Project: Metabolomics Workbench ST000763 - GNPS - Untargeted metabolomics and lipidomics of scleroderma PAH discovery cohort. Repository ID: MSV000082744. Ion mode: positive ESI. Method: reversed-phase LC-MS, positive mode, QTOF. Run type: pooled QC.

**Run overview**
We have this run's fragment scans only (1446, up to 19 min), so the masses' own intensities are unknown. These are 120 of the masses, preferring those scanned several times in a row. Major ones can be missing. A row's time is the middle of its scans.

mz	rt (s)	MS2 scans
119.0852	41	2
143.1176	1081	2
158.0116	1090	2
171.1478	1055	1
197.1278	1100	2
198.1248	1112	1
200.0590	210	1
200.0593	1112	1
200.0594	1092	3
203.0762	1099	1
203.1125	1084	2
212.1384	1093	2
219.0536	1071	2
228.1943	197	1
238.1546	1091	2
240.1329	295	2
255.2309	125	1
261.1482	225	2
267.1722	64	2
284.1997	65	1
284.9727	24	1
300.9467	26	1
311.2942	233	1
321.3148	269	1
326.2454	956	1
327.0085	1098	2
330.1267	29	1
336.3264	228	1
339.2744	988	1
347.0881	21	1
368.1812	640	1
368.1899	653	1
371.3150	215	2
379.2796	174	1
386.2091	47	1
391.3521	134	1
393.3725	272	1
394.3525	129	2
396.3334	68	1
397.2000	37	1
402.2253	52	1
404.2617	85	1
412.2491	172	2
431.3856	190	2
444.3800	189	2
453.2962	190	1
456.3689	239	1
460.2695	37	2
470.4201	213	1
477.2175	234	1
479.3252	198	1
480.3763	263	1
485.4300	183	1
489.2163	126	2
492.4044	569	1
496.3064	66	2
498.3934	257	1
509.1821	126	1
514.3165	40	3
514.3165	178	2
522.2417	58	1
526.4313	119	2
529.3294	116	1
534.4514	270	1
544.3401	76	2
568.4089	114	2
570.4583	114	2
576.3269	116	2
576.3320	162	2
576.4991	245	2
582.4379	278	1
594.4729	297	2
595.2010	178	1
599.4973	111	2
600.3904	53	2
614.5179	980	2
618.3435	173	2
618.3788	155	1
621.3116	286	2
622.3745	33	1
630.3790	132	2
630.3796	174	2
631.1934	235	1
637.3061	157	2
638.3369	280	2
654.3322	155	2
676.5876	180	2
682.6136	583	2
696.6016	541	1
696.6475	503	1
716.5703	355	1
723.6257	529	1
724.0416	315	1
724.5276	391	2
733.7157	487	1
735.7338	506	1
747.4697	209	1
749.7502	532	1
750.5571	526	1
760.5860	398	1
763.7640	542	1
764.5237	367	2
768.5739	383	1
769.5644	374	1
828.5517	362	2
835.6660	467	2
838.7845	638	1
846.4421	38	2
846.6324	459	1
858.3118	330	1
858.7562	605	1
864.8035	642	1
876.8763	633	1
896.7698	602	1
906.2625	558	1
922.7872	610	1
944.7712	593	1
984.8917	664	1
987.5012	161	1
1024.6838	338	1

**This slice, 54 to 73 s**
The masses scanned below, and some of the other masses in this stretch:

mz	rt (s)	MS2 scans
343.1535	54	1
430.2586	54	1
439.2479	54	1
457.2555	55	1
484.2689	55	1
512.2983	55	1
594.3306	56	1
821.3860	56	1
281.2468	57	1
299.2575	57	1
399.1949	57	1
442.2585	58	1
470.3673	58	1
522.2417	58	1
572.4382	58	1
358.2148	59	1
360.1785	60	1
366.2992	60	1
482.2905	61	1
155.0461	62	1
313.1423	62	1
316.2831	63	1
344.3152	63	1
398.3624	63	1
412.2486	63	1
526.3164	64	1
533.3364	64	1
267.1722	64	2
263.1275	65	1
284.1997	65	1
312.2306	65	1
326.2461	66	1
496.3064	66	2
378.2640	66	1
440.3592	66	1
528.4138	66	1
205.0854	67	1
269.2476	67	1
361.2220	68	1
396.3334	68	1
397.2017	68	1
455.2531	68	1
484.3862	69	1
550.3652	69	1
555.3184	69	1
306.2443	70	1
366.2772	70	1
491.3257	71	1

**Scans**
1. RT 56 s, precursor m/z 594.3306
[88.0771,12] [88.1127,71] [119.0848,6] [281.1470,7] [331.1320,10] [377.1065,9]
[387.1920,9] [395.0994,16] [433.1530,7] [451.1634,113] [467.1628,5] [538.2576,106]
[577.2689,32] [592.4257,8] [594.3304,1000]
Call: Low-mass fragments fit 119.0848 C9H11+, 88.1127 C5H14N+.

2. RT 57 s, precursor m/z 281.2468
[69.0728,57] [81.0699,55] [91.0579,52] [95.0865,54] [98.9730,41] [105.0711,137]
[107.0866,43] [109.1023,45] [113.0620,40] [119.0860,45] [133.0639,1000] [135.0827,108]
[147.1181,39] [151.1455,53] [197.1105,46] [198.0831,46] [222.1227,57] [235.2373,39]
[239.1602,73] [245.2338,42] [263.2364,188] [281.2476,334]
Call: Composition C18H33O2+; not identified further. This scan alone may not settle the call.

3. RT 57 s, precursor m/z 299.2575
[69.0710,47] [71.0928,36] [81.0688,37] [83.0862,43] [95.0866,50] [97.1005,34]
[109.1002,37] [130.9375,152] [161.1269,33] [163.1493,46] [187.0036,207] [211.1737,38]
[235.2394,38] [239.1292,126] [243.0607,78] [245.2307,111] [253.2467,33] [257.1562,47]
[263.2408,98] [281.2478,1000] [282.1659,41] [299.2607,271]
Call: Composition C18H35O3+; not identified further. This scan alone may not settle the call.
Assigned peaks:
- m/z 299.2607 C18H35O3+ (precursor)
- m/z 281.2478 C18H33O2+ loss of H2O
- m/z 83.0862 C6H11+
Ranked candidates for C18H34O3 [M+H]+:
- FA 18:1+1O, CCCCCCCCC1OC1CCCCCCCC(=O)O (25%)
- 10-Oxooctadecanoic acid, CCCCCCCCC(=O)CCCCCCCCC(=O)O (16%)
- 4-Oxooctadecanoic acid, CCCCCCCCCCCCCCC(=O)CCC(=O)O (3%)
- other (56%)

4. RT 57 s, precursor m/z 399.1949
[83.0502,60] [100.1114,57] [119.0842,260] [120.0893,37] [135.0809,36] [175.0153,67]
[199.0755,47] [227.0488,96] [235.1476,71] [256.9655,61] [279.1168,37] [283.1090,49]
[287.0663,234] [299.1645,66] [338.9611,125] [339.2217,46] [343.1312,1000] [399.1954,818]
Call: Mass differences fit C4H8 to 343.1312. Low-mass fragments fit 100.1114 C6H14N+.

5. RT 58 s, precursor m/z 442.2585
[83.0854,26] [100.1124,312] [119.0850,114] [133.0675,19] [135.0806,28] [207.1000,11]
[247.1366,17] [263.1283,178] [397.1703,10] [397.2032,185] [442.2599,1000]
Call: Low-mass fragments fit 135.0806 C9H11O+, 119.0850 C9H11+, 100.1124 C6H14N+, 83.0854 C6H11+.

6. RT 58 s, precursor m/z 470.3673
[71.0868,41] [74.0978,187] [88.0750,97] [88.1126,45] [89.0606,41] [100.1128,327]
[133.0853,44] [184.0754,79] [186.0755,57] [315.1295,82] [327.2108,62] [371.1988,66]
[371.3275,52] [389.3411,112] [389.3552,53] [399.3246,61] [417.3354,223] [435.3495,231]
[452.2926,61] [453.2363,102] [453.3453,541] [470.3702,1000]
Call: Ion formula probably C23H52NO8+. This scan alone may not settle the call.

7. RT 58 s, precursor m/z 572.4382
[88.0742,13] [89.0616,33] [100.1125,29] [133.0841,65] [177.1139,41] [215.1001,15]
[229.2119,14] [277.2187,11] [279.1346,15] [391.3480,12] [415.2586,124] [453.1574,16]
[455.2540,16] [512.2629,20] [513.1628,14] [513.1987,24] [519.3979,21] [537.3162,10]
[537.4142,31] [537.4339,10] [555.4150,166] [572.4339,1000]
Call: Ion formula probably C28H62NO10+. This scan alone may not settle the call.

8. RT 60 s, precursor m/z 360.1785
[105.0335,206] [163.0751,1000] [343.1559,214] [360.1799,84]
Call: [M+NH4]+ of C20H22O5; a weak lead is Di(propylene glycol) dibenzoate, CC(COCC(C)OC(=O)c1ccccc1)OC(=O)c1ccccc1 or something close to it.
Assigned peaks:
- m/z 360.1799 C20H26NO5+ (precursor)
- m/z 163.0751 C10H11O2+ loss of C10H15NO3
- m/z 105.0335 C7H5O+
Ranked candidates for C20H22O5 [M+NH4]+:
- Di(propylene glycol) dibenzoate, CC(COCC(C)OC(=O)c1ccccc1)OC(=O)c1ccccc1 (40%)
- 3-(3-benzoyloxypropoxy)propyl benzoate, O=C(OCCCOCCCOC(=O)c1ccccc1)c1ccccc1 (8%)
- 2-(2-benzoyloxypropoxy)propyl benzoate, CC(COC(=O)c1ccccc1)OCC(C)OC(=O)c1ccccc1 (4%)
- 2-(1-benzoyloxypropan-2-yloxy)propyl benzoate, CC(COC(=O)c1ccccc1)OC(C)COC(=O)c1ccccc1 (3%)
- other (45%)

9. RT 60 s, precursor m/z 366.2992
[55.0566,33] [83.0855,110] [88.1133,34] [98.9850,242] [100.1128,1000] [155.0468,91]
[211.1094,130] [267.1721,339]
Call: Low-mass fragments fit 100.1128 C6H14N+, 83.0855 C6H11+.

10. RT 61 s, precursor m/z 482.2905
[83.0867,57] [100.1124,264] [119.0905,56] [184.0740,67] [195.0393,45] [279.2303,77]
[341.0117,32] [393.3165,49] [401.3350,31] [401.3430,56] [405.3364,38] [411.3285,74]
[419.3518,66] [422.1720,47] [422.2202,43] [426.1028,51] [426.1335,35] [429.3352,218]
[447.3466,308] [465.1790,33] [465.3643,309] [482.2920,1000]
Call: Low-mass fragments fit 100.1124 C6H14N+.

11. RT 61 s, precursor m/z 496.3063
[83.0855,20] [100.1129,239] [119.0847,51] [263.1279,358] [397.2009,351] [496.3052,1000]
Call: Candidate ion formulas, none certain: C30H42NO5+ 0.81. Assuming C30H42NO5+: peaks explained: 397.2009 C24H29O5+, 263.1279 C15H19O4+, 119.0847 C9H11+, 100.1129 C6H14N+, 83.0855 C6H11+.

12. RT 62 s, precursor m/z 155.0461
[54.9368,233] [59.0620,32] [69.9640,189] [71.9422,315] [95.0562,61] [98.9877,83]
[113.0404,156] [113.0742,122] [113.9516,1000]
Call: Reads as inorganic or metal-containing ion.

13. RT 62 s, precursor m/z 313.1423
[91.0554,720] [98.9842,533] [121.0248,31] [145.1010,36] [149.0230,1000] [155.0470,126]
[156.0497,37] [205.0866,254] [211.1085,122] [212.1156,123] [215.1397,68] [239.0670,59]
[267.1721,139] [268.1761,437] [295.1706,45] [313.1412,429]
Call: Composition C19H21O4+; not identified further. This scan alone may not settle the call.

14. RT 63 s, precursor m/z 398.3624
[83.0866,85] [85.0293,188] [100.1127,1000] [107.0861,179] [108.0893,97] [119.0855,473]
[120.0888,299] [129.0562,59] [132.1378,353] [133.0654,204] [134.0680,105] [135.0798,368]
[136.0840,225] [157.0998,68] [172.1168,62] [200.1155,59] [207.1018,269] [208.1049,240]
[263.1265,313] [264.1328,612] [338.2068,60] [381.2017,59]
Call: Composition C24H48NO3+; not identified further. This scan alone may not settle the call.
Assigned peaks:
- m/z 135.0798 C9H11O+
- m/z 133.0654 C9H9O+
- m/z 132.1378 C7H18NO+
- m/z 119.0855 C9H11+
- m/z 107.0861 C8H11+
- m/z 100.1127 C6H14N+
- m/z 85.0293 C4H5O2+

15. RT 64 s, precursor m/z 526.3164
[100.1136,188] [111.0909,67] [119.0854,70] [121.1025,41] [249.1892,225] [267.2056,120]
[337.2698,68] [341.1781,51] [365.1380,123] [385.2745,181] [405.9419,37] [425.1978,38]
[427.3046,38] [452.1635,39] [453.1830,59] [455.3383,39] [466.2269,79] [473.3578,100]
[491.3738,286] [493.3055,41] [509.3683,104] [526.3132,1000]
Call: Low-mass fragments fit 119.0854 C9H11+, 111.0909 C6H11N2+.

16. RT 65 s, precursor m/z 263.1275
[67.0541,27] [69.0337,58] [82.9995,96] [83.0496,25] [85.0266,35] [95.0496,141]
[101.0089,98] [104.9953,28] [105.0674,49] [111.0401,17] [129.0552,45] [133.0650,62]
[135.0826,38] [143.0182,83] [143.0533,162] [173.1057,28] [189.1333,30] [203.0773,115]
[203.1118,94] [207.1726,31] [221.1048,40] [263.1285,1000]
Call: Composition C15H19O4+; not identified further. This scan alone may not settle the call.

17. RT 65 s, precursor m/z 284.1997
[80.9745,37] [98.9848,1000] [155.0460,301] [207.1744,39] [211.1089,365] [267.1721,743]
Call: Best structure, with high confidence: Tributyl phosphate, CCCCOP(=O)(OCCCC)OCCCC (C12H27O4P, [M+NH4]+). Class: Organic phosphoric acids and derivatives.
Assigned peaks:
- m/z 267.1721 C12H28O4P+ loss of NH3
- m/z 211.1089 C8H20O4P+ (*OP(=O)(OCCCC)OCCCC)
- m/z 155.0460 C4H12O4P+ loss of C8H19N
- m/z 98.9848 H4O4P+ loss of C12H27N
Ranked candidates for C12H27O4P [M+NH4]+:
- Tributyl phosphate, CCCCOP(=O)(OCCCC)OCCCC (96%)
- other (4%)

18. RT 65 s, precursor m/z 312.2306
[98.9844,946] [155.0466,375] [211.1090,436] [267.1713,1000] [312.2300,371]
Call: C14H35NO4P+; most likely C14H31O4P as [M+NH4]+. No structure assigned.
Assigned peaks:
- m/z 312.2300 C14H35NO4P+ (precursor)
- m/z 267.1713 C12H28O4P+ loss of C2H7N
- m/z 211.1090 C8H20O4P+ loss of C6H15N
- m/z 155.0466 C4H12O4P+ loss of C10H23N
- m/z 98.9844 H4O4P+
Ranked candidates for C14H31O4P [M+NH4]+:
- dibutyl hexyl phosphate, CCCCCCOP(=O)(OCCCC)OCCCC (11%)
- butyl ethyl octyl phosphate, CCCCCCCCOP(=O)(OCC)OCCCC (4%)
- other (85%)

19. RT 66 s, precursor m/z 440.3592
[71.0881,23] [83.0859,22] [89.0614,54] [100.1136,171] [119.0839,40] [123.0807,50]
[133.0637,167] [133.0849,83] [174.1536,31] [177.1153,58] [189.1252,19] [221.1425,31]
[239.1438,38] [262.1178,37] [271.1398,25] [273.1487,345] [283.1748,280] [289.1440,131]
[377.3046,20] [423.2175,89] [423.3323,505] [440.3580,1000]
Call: Composition C22H50NO7+; not identified further. This scan alone may not settle the call.

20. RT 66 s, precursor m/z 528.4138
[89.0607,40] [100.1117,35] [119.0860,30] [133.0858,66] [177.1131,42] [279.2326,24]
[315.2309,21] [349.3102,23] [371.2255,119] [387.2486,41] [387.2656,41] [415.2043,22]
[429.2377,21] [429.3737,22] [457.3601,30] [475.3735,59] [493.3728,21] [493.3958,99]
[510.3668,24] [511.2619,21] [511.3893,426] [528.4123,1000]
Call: Composition C26H58NO9+; not identified further. This scan alone may not settle the call.

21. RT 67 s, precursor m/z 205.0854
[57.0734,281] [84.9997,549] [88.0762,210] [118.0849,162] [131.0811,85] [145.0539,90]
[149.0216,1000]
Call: Composition C12H13O3+; not identified further. This scan alone may not settle the call.

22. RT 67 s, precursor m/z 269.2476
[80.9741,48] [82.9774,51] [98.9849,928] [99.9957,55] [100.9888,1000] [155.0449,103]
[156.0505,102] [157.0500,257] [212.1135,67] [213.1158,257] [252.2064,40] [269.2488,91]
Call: Ion formula probably C17H33O2+. This scan alone may not settle the call. Much of the strong signal is not assigned to this ion.

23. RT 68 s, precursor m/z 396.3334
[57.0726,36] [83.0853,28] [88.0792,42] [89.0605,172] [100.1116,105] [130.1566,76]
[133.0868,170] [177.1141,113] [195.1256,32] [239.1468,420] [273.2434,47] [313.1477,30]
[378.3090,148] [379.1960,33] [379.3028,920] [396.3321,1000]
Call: Ion formula probably C20H46NO6+. This scan alone may not settle the call.

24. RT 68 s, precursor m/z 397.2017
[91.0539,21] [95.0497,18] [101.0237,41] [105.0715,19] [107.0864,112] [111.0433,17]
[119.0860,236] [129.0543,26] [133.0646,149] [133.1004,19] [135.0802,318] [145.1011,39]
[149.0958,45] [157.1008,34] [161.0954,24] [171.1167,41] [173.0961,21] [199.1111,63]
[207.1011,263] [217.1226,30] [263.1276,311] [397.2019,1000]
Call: Ion formula probably C24H29O5+.
Assigned peaks:
- m/z 397.2019 C24H29O5+ (precursor)
- m/z 263.1276 C15H19O4+ loss of C9H10O
- m/z 217.1226 C14H17O2+ loss of C10H12O3
- m/z 207.1011 C12H15O3+ loss of C12H14O2
- m/z 199.1111 C14H15O+ loss of C10H14O4
- m/z 173.0961 C12H13O+
- m/z 171.1167 C13H15+
- m/z 161.0954 C11H13O+
- m/z 157.1008 C12H13+
- m/z 149.0958 C10H13O+
- m/z 145.1011 C11H13+
- m/z 135.0802 C9H11O+
- m/z 133.1004 C10H13+
- m/z 133.0646 C9H9O+
- m/z 129.0543 C6H9O3+
- m/z 119.0860 C9H11+
- m/z 111.0433 C6H7O2+
- m/z 107.0864 C8H11+
- m/z 101.0237 C4H5O3+
- m/z 95.0497 C6H7O+
- m/z 91.0539 C7H7+
Ranked candidates for C24H30O6 [M+H-H2O]+:
- Dimethyldibenzylidene sorbitol, Cc1ccc(C2OC3COC(c4ccc(C)c(C)c4)OC3C(C(O)CO)O2)cc1C (10%)
- Cc1cc(C)cc(C2OC3COC(c4cc(C)cc(C)c4)OC3C(C(O)CO)O2)c1 (3%)
- other (87%)

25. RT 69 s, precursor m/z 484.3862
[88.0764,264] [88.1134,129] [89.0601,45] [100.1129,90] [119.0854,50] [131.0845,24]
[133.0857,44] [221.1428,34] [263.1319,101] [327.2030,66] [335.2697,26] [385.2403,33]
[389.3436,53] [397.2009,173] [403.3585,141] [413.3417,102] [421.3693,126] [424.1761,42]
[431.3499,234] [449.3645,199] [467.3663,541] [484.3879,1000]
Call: Low-mass fragments fit 119.0854 C9H11+, 100.1129 C6H14N+, 89.0601 C4H9O2+, 88.0764 C4H10NO+.

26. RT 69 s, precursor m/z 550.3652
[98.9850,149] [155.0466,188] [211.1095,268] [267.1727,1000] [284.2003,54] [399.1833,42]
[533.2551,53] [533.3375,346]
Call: Ion formula probably C24H58NO8P2+. Another ion of the same compound would help confirm this.
Assigned peaks:
- m/z 533.3375 C24H55O8P2+ loss of NH3
- m/z 284.2003 C19H26NO+
- m/z 267.1727 C12H28O4P+
- m/z 211.1095 C8H20O4P+
- m/z 155.0466 C4H12O4P+
- m/z 98.9850 H4O4P+

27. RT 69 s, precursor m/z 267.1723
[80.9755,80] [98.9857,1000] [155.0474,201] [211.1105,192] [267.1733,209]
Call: Comes out with scan 17, and together they fit one molecule, C12H27O4P, as [M+NH4]+ there and [M+H]+ here. So this ion is probably C12H28O4P+.

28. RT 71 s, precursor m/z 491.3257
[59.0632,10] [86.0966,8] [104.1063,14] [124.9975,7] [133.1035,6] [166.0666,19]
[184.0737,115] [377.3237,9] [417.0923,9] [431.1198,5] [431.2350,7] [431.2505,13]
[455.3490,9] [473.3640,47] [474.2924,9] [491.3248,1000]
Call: A weak lead: SM 19:2;O2, C24H47N2O6P, [M+H]+. This scan alone may not settle the call.
Assigned peaks:
- m/z 491.3248 C24H48N2O6P+ (precursor)
- m/z 184.0737 C5H15NO4P+
- m/z 124.9975 C4HN2O3+
- m/z 104.1063 C5H14NO+
- m/z 86.0966 C5H12N+

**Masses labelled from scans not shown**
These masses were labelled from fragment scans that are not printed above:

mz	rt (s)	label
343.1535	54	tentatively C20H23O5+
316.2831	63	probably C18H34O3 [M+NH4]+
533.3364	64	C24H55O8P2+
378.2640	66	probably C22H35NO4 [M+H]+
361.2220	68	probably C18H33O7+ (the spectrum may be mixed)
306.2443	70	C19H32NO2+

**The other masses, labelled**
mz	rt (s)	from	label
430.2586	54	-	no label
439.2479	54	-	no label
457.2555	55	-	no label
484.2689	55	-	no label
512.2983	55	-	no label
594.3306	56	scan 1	no label
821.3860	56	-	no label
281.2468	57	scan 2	probably C18H33O2+
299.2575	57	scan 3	probably C18H35O3+
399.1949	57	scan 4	no label
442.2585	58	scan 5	no label
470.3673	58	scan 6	tentatively C23H52NO8+
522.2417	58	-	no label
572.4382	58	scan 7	tentatively C28H62NO10+, in a PEG-type series, so probably a contaminant
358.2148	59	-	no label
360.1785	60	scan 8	tentatively Di(propylene glycol) dibenzoate or an isomer, C20H22O5 [M+NH4]+, usually a lab contaminant
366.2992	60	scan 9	no label
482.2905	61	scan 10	no label
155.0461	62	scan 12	probably an inorganic or metal-containing ion
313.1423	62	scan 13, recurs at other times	probably C19H21O4+ (perhaps background, or a peak's tail)
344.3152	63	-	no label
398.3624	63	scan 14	probably C24H48NO3+
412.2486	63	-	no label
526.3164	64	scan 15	no label
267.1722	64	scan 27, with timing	probably [M+H]+ of the molecule that gives 284.1997 (Tributyl phosphate), usually a lab contaminant
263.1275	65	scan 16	probably C15H19O4+
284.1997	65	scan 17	Tributyl phosphate, C12H27O4P [M+NH4]+, usually a lab contaminant
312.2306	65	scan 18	probably C14H31O4P [M+NH4]+
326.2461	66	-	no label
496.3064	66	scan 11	no label
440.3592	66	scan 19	probably C22H50NO7+, in a PEG-type series, so probably a contaminant
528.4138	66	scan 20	probably C26H58NO9+, in a PEG-type series, so probably a contaminant
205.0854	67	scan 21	probably C12H13O3+
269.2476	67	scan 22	tentatively C17H33O2+ (the spectrum may be mixed)
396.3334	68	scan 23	tentatively C20H46NO6+, in a PEG-type series, so probably a contaminant
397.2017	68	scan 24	tentatively C24H29O5+
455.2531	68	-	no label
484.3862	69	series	probably an ethoxylated polymer, one of a series with steps of C2H4O
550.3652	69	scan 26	tentatively C24H58NO8P2+
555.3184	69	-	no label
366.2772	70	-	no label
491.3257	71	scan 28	tentatively SM 19:2;O2, C24H47N2O6P [M+H]+

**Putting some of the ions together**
- At 65 s, 2 masses probably come from one molecule, Tributyl phosphate (C12H27O4P), usually a lab contaminant: 284.1997 [M+NH4]+ and 267.1722 [M+H]+.